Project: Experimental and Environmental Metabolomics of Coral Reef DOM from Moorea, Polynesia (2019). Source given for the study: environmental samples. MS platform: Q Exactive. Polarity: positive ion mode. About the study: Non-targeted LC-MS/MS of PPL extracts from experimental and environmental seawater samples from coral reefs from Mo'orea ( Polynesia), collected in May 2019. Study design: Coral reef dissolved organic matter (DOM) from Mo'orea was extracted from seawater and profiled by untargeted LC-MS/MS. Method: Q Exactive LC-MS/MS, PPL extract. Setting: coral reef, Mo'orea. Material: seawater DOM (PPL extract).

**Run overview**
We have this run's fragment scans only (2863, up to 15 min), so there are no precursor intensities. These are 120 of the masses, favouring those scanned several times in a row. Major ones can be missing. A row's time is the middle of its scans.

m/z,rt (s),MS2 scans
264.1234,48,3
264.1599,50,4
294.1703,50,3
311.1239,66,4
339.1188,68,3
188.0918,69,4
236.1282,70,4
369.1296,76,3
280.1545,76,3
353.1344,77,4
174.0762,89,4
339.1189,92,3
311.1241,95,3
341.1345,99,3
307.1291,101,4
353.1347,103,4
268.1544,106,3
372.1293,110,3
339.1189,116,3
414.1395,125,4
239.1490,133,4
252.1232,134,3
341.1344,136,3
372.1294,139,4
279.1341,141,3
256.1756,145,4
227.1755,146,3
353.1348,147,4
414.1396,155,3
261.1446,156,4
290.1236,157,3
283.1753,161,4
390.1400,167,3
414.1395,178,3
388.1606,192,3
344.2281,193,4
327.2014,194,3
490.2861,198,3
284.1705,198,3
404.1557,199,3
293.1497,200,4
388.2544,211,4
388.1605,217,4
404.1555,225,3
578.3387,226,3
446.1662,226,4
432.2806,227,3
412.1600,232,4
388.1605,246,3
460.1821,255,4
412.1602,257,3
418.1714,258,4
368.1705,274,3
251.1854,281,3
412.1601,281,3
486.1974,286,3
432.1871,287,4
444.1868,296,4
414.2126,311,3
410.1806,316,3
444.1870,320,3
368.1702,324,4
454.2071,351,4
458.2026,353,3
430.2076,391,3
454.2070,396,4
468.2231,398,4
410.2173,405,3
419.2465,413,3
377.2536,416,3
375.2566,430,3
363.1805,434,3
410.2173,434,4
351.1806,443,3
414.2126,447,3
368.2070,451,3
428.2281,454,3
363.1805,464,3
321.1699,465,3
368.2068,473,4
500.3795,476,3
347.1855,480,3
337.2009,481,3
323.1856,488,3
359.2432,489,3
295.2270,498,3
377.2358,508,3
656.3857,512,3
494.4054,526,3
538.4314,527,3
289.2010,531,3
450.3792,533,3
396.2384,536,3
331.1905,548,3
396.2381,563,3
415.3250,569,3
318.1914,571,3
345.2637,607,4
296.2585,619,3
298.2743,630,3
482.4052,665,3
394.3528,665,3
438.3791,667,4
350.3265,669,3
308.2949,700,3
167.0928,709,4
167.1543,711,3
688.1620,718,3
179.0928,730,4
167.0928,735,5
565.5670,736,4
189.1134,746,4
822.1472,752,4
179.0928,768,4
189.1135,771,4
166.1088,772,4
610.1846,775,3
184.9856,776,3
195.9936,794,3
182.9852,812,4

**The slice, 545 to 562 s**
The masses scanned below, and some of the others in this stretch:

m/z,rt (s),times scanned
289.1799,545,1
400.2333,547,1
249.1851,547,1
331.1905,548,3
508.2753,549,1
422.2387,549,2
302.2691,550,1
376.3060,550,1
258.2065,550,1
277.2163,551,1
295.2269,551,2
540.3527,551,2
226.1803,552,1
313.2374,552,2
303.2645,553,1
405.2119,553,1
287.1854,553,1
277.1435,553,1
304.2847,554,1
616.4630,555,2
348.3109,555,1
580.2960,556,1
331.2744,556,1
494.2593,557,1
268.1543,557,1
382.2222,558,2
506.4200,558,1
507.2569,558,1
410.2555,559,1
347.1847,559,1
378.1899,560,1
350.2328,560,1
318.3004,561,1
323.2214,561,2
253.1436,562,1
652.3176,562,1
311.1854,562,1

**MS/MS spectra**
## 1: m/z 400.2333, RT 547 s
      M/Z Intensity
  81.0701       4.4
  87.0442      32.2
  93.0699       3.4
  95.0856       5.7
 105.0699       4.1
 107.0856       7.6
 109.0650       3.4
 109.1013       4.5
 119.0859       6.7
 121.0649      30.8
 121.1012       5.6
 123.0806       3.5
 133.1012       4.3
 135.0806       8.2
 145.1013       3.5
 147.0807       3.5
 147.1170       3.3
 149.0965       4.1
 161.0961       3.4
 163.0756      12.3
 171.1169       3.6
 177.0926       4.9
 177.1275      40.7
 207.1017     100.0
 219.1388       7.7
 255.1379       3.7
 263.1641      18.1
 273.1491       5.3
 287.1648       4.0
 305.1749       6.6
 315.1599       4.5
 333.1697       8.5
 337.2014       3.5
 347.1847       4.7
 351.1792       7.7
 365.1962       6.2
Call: Ion C20H34NO7+, likely [M+NH4]+ of C20H30O7; structure open. Confidence 0.74.
Peak formulas, by exact mass:
- m/z 81.0701 C6H9+
- m/z 87.0442 C4H7O2+
- m/z 95.0856 C7H11+
- m/z 105.0699 C8H9+
- m/z 107.0856 C8H11+
- m/z 109.1013 C8H13+
- m/z 119.0859 C9H11+
- m/z 121.0649 C8H9O+
- m/z 121.1012 C9H13+
- m/z 133.1012 C10H13+
- m/z 135.0806 C9H11O+
- m/z 149.0965 C10H13O+
- m/z 163.0756 C10H11O2+
- m/z 177.1275 C12H17O+
- m/z 207.1017 C12H15O3+
- m/z 219.1388 C14H19O2+
- m/z 263.1641 C16H23O3+
- m/z 273.1491 C17H21O3+
- m/z 287.1648 C18H23O3+
- m/z 305.1749 C18H25O4+
- m/z 315.1599 C19H23O4+
- m/z 333.1697 C19H25O5+
- m/z 347.1847 C20H27O5+ (loss of 2 H2O + NH3)
- m/z 365.1962 C20H29O6+ (loss of H2O + NH3)
Structure candidates for C20H30O7 [M+NH4]+, most likely first:
- Cc1cc(CCC(=O)OCCOCCOCC(=O)O)cc(C(C)(C)C)c1O (in silico) 0.10
- not listed 0.90

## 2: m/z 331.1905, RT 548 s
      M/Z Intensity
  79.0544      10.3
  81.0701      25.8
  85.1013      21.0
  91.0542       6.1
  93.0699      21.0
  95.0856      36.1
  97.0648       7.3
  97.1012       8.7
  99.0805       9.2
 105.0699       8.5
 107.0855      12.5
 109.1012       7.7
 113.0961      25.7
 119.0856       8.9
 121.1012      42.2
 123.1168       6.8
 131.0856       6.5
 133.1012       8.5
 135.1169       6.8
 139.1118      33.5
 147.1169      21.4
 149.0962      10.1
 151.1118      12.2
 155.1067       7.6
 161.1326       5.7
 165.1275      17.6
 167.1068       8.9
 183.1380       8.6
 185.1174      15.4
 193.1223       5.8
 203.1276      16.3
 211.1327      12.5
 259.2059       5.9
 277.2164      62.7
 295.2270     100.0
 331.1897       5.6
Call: Ion formula C20H27O4+; adduct and structure open. Confidence 0.99.
Peak formulas, by exact mass:
- m/z 79.0544 C6H7+
- m/z 81.0701 C6H9+
- m/z 85.1013 C6H13+
- m/z 91.0542 C7H7+
- m/z 93.0699 C7H9+
- m/z 95.0856 C7H11+
- m/z 97.0648 C6H9O+
- m/z 97.1012 C7H13+
- m/z 99.0805 C6H11O+
- m/z 105.0699 C8H9+
- m/z 107.0855 C8H11+
- m/z 109.1012 C8H13+
- m/z 113.0961 C7H13O+
- m/z 119.0856 C9H11+
- m/z 121.1012 C9H13+
- m/z 123.1168 C9H15+
- m/z 131.0856 C10H11+
- m/z 133.1012 C10H13+
- m/z 135.1169 C10H15+
- m/z 139.1118 C9H15O+
- m/z 147.1169 C11H15+
- m/z 149.0962 C10H13O+
- m/z 151.1118 C10H15O+
- m/z 155.1067 C9H15O2+
- m/z 161.1326 C12H17+
- m/z 165.1275 C11H17O+
- m/z 167.1068 C10H15O2+
- m/z 183.1380 C11H19O2+
- m/z 185.1174 C10H17O3+
- m/z 193.1223 C12H17O2+
- m/z 203.1276 C10H19O4+
- m/z 211.1327 C12H19O3+
- m/z 259.2059 C18H27O+ (loss of C2O3)
- m/z 331.1897 precursor

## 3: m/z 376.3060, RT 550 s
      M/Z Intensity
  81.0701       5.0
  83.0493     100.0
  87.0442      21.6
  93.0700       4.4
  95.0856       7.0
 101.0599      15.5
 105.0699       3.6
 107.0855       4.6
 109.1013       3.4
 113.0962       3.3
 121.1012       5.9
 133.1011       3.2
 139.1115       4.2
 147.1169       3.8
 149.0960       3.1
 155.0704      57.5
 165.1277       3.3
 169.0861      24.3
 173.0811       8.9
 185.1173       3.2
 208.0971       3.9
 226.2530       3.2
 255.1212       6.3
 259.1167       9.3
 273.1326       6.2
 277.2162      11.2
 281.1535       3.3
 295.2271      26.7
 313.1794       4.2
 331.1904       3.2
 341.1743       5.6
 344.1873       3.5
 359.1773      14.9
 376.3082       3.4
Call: Ion formula probably C20H42NO5+. Confidence 0.52.
Peak formulas, by exact mass:
- m/z 81.0701 C6H9+
- m/z 83.0493 C5H7O+
- m/z 87.0442 C4H7O2+
- m/z 93.0700 C7H9+
- m/z 95.0856 C7H11+
- m/z 101.0599 C5H9O2+
- m/z 107.0855 C8H11+
- m/z 121.1012 C9H13+
- m/z 139.1115 C9H15O+
- m/z 155.0704 C8H11O3+
- m/z 169.0861 C9H13O3+
- m/z 173.0811 C8H13O4+
- m/z 277.2162 C18H29O2+
- m/z 295.2271 C18H31O3+
- m/z 376.3082 precursor

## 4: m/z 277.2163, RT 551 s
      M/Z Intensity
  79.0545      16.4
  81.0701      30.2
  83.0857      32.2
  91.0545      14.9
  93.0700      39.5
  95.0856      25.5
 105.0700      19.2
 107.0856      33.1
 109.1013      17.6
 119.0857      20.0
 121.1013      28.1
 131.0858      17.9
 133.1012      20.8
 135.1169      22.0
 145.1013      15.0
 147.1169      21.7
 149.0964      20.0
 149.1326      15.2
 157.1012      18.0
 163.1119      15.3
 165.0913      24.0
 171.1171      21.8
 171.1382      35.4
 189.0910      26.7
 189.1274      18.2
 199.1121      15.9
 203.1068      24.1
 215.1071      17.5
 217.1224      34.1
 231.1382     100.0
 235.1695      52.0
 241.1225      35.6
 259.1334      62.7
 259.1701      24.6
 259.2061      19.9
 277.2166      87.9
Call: Ion formula C18H29O2+; adduct and structure open. Confidence 1.00.
Peak formulas, by exact mass:
- m/z 79.0545 C6H7+
- m/z 81.0701 C6H9+
- m/z 83.0857 C6H11+
- m/z 91.0545 C7H7+
- m/z 93.0700 C7H9+
- m/z 95.0856 C7H11+
- m/z 105.0700 C8H9+
- m/z 107.0856 C8H11+
- m/z 109.1013 C8H13+
- m/z 119.0857 C9H11+
- m/z 121.1013 C9H13+
- m/z 131.0858 C10H11+
- m/z 133.1012 C10H13+
- m/z 135.1169 C10H15+
- m/z 145.1013 C11H13+
- m/z 147.1169 C11H15+
- m/z 149.0964 C10H13O+
- m/z 149.1326 C11H17+
- m/z 163.1119 C11H15O+
- m/z 165.0913 C10H13O2+
- m/z 171.1382 C10H19O2+
- m/z 189.1274 C13H17O+ (loss of C5H12O)
- m/z 235.1695 C15H23O2+ (loss of C3H6)
- m/z 259.2061 C18H27O+ (loss of H2O)
- m/z 277.2166 precursor

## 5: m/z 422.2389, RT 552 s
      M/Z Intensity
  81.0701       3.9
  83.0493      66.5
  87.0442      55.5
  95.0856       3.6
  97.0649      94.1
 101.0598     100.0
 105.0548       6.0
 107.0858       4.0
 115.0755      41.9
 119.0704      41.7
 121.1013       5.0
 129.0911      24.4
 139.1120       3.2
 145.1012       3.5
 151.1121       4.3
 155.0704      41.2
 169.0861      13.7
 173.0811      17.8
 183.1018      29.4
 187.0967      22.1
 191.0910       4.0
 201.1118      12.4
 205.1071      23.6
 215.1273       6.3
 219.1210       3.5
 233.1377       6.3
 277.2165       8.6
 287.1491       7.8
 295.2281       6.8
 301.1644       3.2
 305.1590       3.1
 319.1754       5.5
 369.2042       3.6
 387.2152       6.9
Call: Ion C19H36NO9+, likely [M+NH4]+ of C19H32O9; structure open. This scan alone may not settle the call. Confidence 0.81.
Peak formulas, by exact mass:
- m/z 83.0493 C5H7O+
- m/z 87.0442 C4H7O2+
- m/z 97.0649 C6H9O+
- m/z 101.0598 C5H9O2+
- m/z 105.0548 C4H9O3+
- m/z 107.0858 C8H11+
- m/z 115.0755 C6H11O2+
- m/z 119.0704 C5H11O3+
- m/z 121.1013 C9H13+
- m/z 129.0911 C7H13O2+
- m/z 151.1121 C10H15O+
- m/z 155.0704 C8H11O3+
- m/z 169.0861 C9H13O3+
- m/z 173.0811 C8H13O4+
- m/z 183.1018 C10H15O3+
- m/z 187.0967 C9H15O4+
- m/z 191.0910 C8H15O5+
- m/z 201.1118 C10H17O4+
- m/z 205.1071 C9H17O5+
- m/z 215.1273 C11H19O4+
- m/z 233.1377 C11H21O5+
- m/z 277.2165 C18H29O2+
- m/z 287.1491 C14H23O6+
- m/z 319.1754 C15H27O7+

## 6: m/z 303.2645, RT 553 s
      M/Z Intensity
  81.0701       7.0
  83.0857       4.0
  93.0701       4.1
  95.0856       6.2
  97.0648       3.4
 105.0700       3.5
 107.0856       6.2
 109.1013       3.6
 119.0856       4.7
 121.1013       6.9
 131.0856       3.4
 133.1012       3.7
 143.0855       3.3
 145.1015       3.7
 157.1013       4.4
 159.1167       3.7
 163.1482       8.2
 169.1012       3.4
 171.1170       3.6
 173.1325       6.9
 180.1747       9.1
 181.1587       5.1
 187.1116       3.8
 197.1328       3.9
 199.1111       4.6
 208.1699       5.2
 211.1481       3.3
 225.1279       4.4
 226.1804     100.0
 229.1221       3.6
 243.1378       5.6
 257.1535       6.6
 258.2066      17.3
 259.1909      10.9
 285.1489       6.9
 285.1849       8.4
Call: Ion formula probably C16H35N2O3+. Confidence 0.60.
Peak formulas, by exact mass:
- m/z 81.0701 C6H9+
- m/z 83.0857 C6H11+
- m/z 93.0701 C7H9+
- m/z 95.0856 C7H11+
- m/z 107.0856 C8H11+
- m/z 119.0856 C9H11+
- m/z 121.1013 C9H13+
- m/z 157.1013 C12H13+
- m/z 163.1482 C12H19+
- m/z 208.1699 C13H22NO+
- m/z 226.1804 C13H24NO2+
- m/z 258.2066 C14H28NO3+ (loss of C2H7N)

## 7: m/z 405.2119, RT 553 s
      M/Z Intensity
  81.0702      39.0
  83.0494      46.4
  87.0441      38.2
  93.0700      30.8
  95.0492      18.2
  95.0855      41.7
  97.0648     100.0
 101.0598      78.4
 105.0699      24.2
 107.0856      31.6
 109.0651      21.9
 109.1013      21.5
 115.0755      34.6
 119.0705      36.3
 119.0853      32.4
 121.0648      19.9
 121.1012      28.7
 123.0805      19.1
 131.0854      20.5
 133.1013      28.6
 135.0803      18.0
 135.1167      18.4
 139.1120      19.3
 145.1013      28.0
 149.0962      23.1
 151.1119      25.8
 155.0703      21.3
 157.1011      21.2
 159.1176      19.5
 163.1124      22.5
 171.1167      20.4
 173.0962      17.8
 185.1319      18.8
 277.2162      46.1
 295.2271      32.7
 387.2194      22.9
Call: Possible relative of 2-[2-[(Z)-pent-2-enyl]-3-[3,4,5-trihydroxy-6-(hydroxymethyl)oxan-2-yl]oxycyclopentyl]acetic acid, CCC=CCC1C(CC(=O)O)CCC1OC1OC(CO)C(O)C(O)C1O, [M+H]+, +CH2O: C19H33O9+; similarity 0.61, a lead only. Ranked ion formulas (unconfirmed): C19H33O9+ 0.85. Top candidate: [M+H]+ of C19H32O9. Under C19H33O9+: fragments: 185.1319 C14H17+, 173.0962 C12H13O+, 171.1167 C13H15+, 163.1124 C11H15O+, 159.1176 C12H15+, 157.1011 C12H13+, 155.0703 C8H11O3+, 151.1119 C10H15O+, 149.0962 C10H13O+, 145.1013 C11H13+, 139.1120 C9H15O+, 135.1167 C10H15+, 135.0803 C9H11O+, 133.1013 C10H13+, 131.0854 C10H11+, 123.0805 C8H11O+, 121.1012 C9H13+, 121.0648 C8H9O+, 119.0853 C9H11+, 119.0705 C5H11O3+, 115.0755 C6H11O2+, 109.1013 C8H13+, 109.0651 C7H9O+, 107.0856 C8H11+, 105.0699 C8H9+, 101.0598 C5H9O2+, 97.0648 C6H9O+, 95.0855 C7H11+, 95.0492 C6H7O+, 93.0700 C7H9+, 87.0441 C4H7O2+, 83.0494 C5H7O+, 81.0702 C6H9+.

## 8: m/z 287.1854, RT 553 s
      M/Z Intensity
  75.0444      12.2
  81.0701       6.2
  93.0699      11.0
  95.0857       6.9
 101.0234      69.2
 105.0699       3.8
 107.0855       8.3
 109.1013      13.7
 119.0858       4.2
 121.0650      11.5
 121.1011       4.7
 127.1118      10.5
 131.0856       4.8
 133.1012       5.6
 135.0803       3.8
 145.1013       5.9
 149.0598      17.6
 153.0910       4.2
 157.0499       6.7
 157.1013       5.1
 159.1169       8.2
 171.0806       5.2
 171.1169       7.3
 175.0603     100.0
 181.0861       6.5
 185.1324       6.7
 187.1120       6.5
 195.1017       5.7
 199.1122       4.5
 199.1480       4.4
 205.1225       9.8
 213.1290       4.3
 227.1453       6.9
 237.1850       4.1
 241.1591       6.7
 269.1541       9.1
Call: Ion formula probably C15H27O5+. Confidence 0.82.
Peak formulas, by exact mass:
- m/z 75.0444 C3H7O2+
- m/z 81.0701 C6H9+
- m/z 93.0699 C7H9+
- m/z 95.0857 C7H11+
- m/z 101.0234 C4H5O3+
- m/z 107.0855 C8H11+
- m/z 109.1013 C8H13+
- m/z 119.0858 C9H11+
- m/z 121.0650 C8H9O+
- m/z 121.1011 C9H13+
- m/z 127.1118 C8H15O+
- m/z 131.0856 C10H11+
- m/z 133.1012 C10H13+
- m/z 145.1013 C11H13+
- m/z 149.0598 C9H9O2+
- m/z 153.0910 C9H13O2+
- m/z 157.0499 C7H9O4+
- m/z 157.1013 C12H13+
- m/z 159.1169 C12H15+
- m/z 171.0806 C12H11O+
- m/z 171.1169 C13H15+
- m/z 175.0603 C7H11O5+
- m/z 185.1324 C14H17+
- m/z 187.1120 C13H15O+
- m/z 199.1122 C14H15O+
- m/z 205.1225 C13H17O2+

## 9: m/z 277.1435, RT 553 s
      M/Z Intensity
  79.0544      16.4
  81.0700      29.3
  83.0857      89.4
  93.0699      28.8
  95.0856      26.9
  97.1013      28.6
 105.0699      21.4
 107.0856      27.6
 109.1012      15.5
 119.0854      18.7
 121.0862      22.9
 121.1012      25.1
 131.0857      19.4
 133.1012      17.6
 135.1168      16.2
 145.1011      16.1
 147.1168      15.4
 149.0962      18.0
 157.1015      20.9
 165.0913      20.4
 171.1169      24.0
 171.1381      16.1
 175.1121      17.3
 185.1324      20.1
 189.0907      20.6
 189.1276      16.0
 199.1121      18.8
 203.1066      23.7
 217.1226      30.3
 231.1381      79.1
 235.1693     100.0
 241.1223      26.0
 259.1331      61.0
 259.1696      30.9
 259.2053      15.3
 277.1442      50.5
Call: Ion formula C16H21O4+; adduct and structure open. Confidence 1.00.
Peak formulas, by exact mass:
- m/z 79.0544 C6H7+
- m/z 81.0700 C6H9+
- m/z 83.0857 C6H11+
- m/z 93.0699 C7H9+
- m/z 95.0856 C7H11+
- m/z 97.1013 C7H13+
- m/z 105.0699 C8H9+
- m/z 107.0856 C8H11+
- m/z 109.1012 C8H13+
- m/z 119.0854 C9H11+
- m/z 121.0862 C5H13O3+
- m/z 121.1012 C9H13+
- m/z 131.0857 C10H11+
- m/z 133.1012 C10H13+
- m/z 135.1168 C10H15+
- m/z 145.1011 C11H13+
- m/z 147.1168 C11H15+
- m/z 149.0962 C10H13O+
- m/z 157.1015 C12H13+
- m/z 165.0913 C10H13O2+
- m/z 171.1169 C13H15+
- m/z 175.1121 C12H15O+
- m/z 185.1324 C14H17+ (loss of C2H4O4)
- m/z 189.0907 C12H13O2+ (loss of C4H8O2)
- m/z 189.1276 C13H17O+ (loss of C3H4O3)
- m/z 199.1121 C14H15O+ (loss of C2H6O3)
- m/z 203.1066 C13H15O2+ (loss of C3H6O2)
- m/z 217.1226 C14H17O2+ (loss of C2H4O2)
- m/z 231.1381 C15H19O2+ (loss of CH2O2)
- m/z 241.1223 C16H17O2+ (loss of 2 H2O)
- m/z 259.1331 C16H19O3+ (loss of H2O)
- m/z 277.1442 precursor

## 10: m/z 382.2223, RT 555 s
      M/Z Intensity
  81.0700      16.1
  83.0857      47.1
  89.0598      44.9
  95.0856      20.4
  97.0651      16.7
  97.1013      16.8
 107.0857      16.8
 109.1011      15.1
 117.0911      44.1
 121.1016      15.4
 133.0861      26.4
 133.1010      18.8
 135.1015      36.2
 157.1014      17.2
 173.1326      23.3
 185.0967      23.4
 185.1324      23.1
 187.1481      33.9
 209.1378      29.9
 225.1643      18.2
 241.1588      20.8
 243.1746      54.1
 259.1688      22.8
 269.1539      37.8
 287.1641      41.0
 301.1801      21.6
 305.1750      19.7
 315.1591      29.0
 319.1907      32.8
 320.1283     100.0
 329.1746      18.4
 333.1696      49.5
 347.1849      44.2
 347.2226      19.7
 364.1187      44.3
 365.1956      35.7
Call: Ion C20H32NO6+, likely [M+NH4]+ of C20H28O6; structure open. This scan alone may not settle the call. Confidence 0.93.
Peak formulas, by exact mass:
- m/z 81.0700 C6H9+
- m/z 83.0857 C6H11+
- m/z 89.0598 C4H9O2+
- m/z 95.0856 C7H11+
- m/z 97.0651 C6H9O+
- m/z 97.1013 C7H13+
- m/z 107.0857 C8H11+
- m/z 109.1011 C8H13+
- m/z 117.0911 C6H13O2+
- m/z 121.1016 C9H13+
- m/z 133.0861 C6H13O3+
- m/z 133.1010 C10H13+
- m/z 135.1015 C6H15O3+
- m/z 157.1014 C12H13+
- m/z 173.1326 C13H17+
- m/z 185.0967 C13H13O+
- m/z 185.1324 C14H17+
- m/z 187.1481 C14H19+
- m/z 209.1378 C9H21O5+
- m/z 225.1643 C17H21+
- m/z 241.1588 C17H21O+
- m/z 243.1746 C17H23O+
- m/z 259.1688 C17H23O2+
- m/z 269.1539 C18H21O2+
- m/z 287.1641 C18H23O3+
- m/z 301.1801 C19H25O3+
- m/z 305.1750 C18H25O4+ (loss of C2H7NO2)
- m/z 315.1591 C19H23O4+
- m/z 319.1907 C19H27O4+ (loss of CH5NO2)
- m/z 329.1746 C20H25O4+ (loss of 2 H2O + NH3)
- m/z 333.1696 C19H25O5+
- m/z 347.1849 C20H27O5+ (loss of H2O + NH3)
- m/z 365.1956 C20H29O6+ (loss of NH3)

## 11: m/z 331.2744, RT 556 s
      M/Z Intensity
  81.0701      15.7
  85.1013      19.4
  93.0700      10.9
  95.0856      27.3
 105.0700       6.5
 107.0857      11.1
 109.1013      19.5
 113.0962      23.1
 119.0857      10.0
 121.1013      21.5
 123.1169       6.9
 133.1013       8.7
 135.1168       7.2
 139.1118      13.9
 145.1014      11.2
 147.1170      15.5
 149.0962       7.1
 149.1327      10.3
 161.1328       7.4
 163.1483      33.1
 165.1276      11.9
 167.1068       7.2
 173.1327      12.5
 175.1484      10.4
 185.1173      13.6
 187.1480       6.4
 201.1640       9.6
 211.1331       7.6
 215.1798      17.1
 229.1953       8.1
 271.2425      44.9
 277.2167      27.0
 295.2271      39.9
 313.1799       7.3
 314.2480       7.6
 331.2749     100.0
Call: Neutral losses: NH3 to 314.2480. Low-mass fragments fit 173.1327 C13H17+, 165.1276 C11H17O+, 163.1483 C12H19+, 161.1328 C12H17+, 149.1327 C11H17+, 149.0962 C10H13O+, 147.1170 C11H15+, 145.1014 C11H13+, 139.1118 C9H15O+, 135.1168 C10H15+, 133.1013 C10H13+, 123.1169 C9H15+, 121.1013 C9H13+, 119.0857 C9H11+, 113.0962 C7H13O+, 109.1013 C8H13+, 107.0857 C8H11+, 105.0700 C8H9+, 95.0856 C7H11+, 93.0700 C7H9+, 85.1013 C6H13+, 81.0701 C6H9+.

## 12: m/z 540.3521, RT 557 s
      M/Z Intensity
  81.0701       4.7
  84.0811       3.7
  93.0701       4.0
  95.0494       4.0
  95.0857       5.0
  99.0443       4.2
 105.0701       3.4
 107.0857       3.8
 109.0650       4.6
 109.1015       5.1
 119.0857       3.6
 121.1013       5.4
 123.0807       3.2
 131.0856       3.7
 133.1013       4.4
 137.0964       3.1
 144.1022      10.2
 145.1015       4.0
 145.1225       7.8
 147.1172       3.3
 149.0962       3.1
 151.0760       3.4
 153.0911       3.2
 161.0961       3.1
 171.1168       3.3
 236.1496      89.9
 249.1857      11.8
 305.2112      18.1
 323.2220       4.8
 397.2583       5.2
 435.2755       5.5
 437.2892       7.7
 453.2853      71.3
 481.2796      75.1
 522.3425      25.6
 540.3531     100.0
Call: Ion formula probably C29H50NO8+. Confidence 0.84.
Peak formulas, by exact mass:
- m/z 81.0701 C6H9+
- m/z 84.0811 C5H10N+
- m/z 93.0701 C7H9+
- m/z 95.0494 C6H7O+
- m/z 95.0857 C7H11+
- m/z 99.0443 C5H7O2+
- m/z 107.0857 C8H11+
- m/z 109.0650 C7H9O+
- m/z 109.1015 C8H13+
- m/z 121.1013 C9H13+
- m/z 131.0856 C10H11+
- m/z 133.1013 C10H13+
- m/z 144.1022 C7H14NO2+
- m/z 145.1015 C11H13+
- m/z 145.1225 C8H17O2+
- m/z 236.1496 C10H22NO5+
- m/z 249.1857 C16H25O2+
- m/z 305.2112 C19H29O3+
- m/z 323.2220 C19H31O4+
- m/z 397.2583 C22H37O6+
- m/z 435.2755 C25H39O6+
- m/z 437.2892 C25H41O6+
- m/z 453.2853 C25H41O7+ (loss of C4H9NO)
- m/z 481.2796 C26H41O8+ (loss of C3H9N)
- m/z 522.3425 C29H48NO7+ (loss of H2O)
- m/z 540.3531 precursor

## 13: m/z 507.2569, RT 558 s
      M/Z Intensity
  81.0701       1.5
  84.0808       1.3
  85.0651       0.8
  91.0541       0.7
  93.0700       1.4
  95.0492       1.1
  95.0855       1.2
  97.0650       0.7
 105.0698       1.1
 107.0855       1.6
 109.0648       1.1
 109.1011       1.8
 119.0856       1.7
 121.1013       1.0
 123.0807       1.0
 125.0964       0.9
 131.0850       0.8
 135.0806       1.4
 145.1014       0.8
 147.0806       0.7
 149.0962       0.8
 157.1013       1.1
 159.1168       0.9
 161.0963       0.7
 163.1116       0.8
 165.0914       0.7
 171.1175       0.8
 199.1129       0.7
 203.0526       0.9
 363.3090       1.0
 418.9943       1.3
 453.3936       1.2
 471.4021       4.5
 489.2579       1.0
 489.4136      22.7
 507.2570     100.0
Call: Ion formula C25H40NaO9+; adduct and structure open. Another ion of the same compound would help confirm this.

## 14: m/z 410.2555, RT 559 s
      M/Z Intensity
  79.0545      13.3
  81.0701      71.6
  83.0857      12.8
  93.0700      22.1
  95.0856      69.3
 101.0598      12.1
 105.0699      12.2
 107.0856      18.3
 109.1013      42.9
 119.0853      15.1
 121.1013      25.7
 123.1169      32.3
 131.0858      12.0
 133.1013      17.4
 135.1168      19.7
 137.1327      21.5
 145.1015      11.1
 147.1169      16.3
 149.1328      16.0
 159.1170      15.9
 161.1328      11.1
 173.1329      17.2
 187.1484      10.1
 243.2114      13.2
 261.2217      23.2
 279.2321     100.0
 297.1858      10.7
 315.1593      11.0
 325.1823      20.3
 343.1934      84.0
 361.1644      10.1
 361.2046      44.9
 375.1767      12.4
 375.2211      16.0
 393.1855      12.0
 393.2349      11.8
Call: Ion formula probably C22H36NO6+. This scan alone may not settle the call. Confidence 0.69.
Peak formulas, by exact mass:
- m/z 79.0545 C6H7+
- m/z 81.0701 C6H9+
- m/z 83.0857 C6H11+
- m/z 93.0700 C7H9+
- m/z 95.0856 C7H11+
- m/z 101.0598 C5H9O2+
- m/z 105.0699 C8H9+
- m/z 107.0856 C8H11+
- m/z 109.1013 C8H13+
- m/z 119.0853 C9H11+
- m/z 121.1013 C9H13+
- m/z 123.1169 C9H15+
- m/z 131.0858 C10H11+
- m/z 133.1013 C10H13+
- m/z 135.1168 C10H15+
- m/z 137.1327 C10H17+
- m/z 145.1015 C11H13+
- m/z 147.1169 C11H15+
- m/z 149.1328 C11H17+
- m/z 159.1170 C12H15+
- m/z 161.1328 C12H17+
- m/z 173.1329 C13H17+
- m/z 187.1484 C14H19+
- m/z 243.2114 C18H27+
- m/z 261.2217 C18H29O+
- m/z 279.2321 C18H31O2+
- m/z 297.1858 C20H25O2+
- m/z 315.1593 C19H23O4+
Structure candidates for C22H32O6 [M+NH4]+, most likely first:
- Nigakilactone B, COC1=CC(C)C2CC3OC(=O)CC4C(C)C(OC)C(O)C(C2(C)C1=O)C34C 0.12
- COC1=CC(C)C2CC3OC(O)CC4C(C)C5OCOC5C(C2(C)C1=O)C34C 0.04
- not listed 0.84

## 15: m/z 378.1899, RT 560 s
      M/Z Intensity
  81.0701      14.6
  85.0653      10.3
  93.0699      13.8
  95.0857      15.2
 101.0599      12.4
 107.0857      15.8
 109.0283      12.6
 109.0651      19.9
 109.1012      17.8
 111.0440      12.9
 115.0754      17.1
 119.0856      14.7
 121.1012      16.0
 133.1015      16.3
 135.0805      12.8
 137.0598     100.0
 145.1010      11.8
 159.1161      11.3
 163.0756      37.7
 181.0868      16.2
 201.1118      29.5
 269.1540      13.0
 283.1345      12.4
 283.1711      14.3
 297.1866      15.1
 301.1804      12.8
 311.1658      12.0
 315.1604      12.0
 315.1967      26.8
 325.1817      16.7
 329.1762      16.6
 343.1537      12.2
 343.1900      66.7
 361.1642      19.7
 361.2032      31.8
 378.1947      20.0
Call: Ion C20H28NO6+, likely [M+NH4]+ of C20H24O6; structure open. Confidence 0.77.
Peak formulas, by exact mass:
- m/z 81.0701 C6H9+
- m/z 85.0653 C5H9O+
- m/z 93.0699 C7H9+
- m/z 95.0857 C7H11+
- m/z 101.0599 C5H9O2+
- m/z 107.0857 C8H11+
- m/z 109.0283 C6H5O2+
- m/z 109.0651 C7H9O+
- m/z 109.1012 C8H13+
- m/z 111.0440 C6H7O2+
- m/z 115.0754 C6H11O2+
- m/z 119.0856 C9H11+
- m/z 121.1012 C9H13+
- m/z 133.1015 C10H13+
- m/z 135.0805 C9H11O+
- m/z 137.0598 C8H9O2+
- m/z 145.1010 C11H13+
- m/z 159.1161 C12H15+
- m/z 163.0756 C10H11O2+
- m/z 181.0868 C10H13O3+
- m/z 201.1118 C10H17O4+
- m/z 269.1540 C18H21O2+
- m/z 301.1804 C19H25O3+ (loss of CH3NO3)
- m/z 343.1537 C20H23O5+ (loss of H2O + NH3)
- m/z 361.1642 C20H25O6+ (loss of NH3)
- m/z 378.1947 precursor

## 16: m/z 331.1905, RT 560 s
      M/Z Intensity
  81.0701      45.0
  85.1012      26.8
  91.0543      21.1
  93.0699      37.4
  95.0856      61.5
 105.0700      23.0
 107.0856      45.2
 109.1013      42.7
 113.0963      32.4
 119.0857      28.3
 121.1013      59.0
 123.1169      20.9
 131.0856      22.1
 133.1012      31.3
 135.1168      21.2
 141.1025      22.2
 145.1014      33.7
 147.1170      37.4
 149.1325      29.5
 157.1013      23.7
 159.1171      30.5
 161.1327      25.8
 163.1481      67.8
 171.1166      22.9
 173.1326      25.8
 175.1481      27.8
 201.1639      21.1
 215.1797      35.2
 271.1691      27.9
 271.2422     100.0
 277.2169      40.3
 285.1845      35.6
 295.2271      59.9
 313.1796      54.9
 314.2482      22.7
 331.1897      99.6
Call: Ion formula C20H27O4+; adduct and structure open. Confidence 1.00.
Peak formulas, by exact mass:
- m/z 81.0701 C6H9+
- m/z 85.1012 C6H13+
- m/z 91.0543 C7H7+
- m/z 93.0699 C7H9+
- m/z 95.0856 C7H11+
- m/z 105.0700 C8H9+
- m/z 107.0856 C8H11+
- m/z 109.1013 C8H13+
- m/z 113.0963 C7H13O+
- m/z 119.0857 C9H11+
- m/z 121.1013 C9H13+
- m/z 123.1169 C9H15+
- m/z 131.0856 C10H11+
- m/z 133.1012 C10H13+
- m/z 135.1168 C10H15+
- m/z 145.1014 C11H13+
- m/z 147.1170 C11H15+
- m/z 149.1325 C11H17+
- m/z 157.1013 C12H13+
- m/z 159.1171 C12H15+
- m/z 161.1327 C12H17+
- m/z 163.1481 C12H19+
- m/z 171.1166 C13H15+
- m/z 173.1326 C13H17+
- m/z 175.1481 C13H19+
- m/z 201.1639 C15H21+
- m/z 215.1797 C16H23+
- m/z 271.1691 C18H23O2+ (loss of C2H4O2)
- m/z 285.1845 C19H25O2+ (loss of CH2O2)
- m/z 313.1796 C20H25O3+ (loss of H2O)
- m/z 331.1897 precursor

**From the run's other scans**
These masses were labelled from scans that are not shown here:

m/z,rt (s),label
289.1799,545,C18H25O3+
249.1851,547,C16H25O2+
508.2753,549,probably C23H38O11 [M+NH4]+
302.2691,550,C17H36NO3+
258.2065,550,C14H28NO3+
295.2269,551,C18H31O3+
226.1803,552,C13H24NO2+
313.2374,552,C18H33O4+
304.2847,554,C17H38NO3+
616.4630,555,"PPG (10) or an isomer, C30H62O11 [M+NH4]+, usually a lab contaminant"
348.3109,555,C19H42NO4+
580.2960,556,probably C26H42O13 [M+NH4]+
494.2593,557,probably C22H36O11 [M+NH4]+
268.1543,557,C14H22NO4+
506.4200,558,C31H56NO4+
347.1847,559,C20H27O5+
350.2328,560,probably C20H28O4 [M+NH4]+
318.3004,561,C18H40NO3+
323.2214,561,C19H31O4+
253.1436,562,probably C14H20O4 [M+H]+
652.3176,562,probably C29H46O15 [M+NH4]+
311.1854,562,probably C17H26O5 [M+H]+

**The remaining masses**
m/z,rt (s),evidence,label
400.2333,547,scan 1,probably C20H30O7 [M+NH4]+
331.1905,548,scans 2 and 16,C20H27O4+
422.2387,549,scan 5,probably C19H32O9 [M+NH4]+
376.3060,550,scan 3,tentatively C20H42NO5+
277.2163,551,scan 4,C18H29O2+
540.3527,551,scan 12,tentatively C29H50NO8+
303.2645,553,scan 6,tentatively C16H35N2O3+
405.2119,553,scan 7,no label
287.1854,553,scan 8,tentatively C15H27O5+
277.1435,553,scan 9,C16H21O4+
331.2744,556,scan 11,no label
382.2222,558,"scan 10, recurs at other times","probably C20H28O6 [M+NH4]+ (perhaps background, or a peak's tail)"
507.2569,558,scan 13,probably C25H40NaO9+
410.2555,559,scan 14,tentatively C22H36NO6+
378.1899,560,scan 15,probably C20H24O6 [M+NH4]+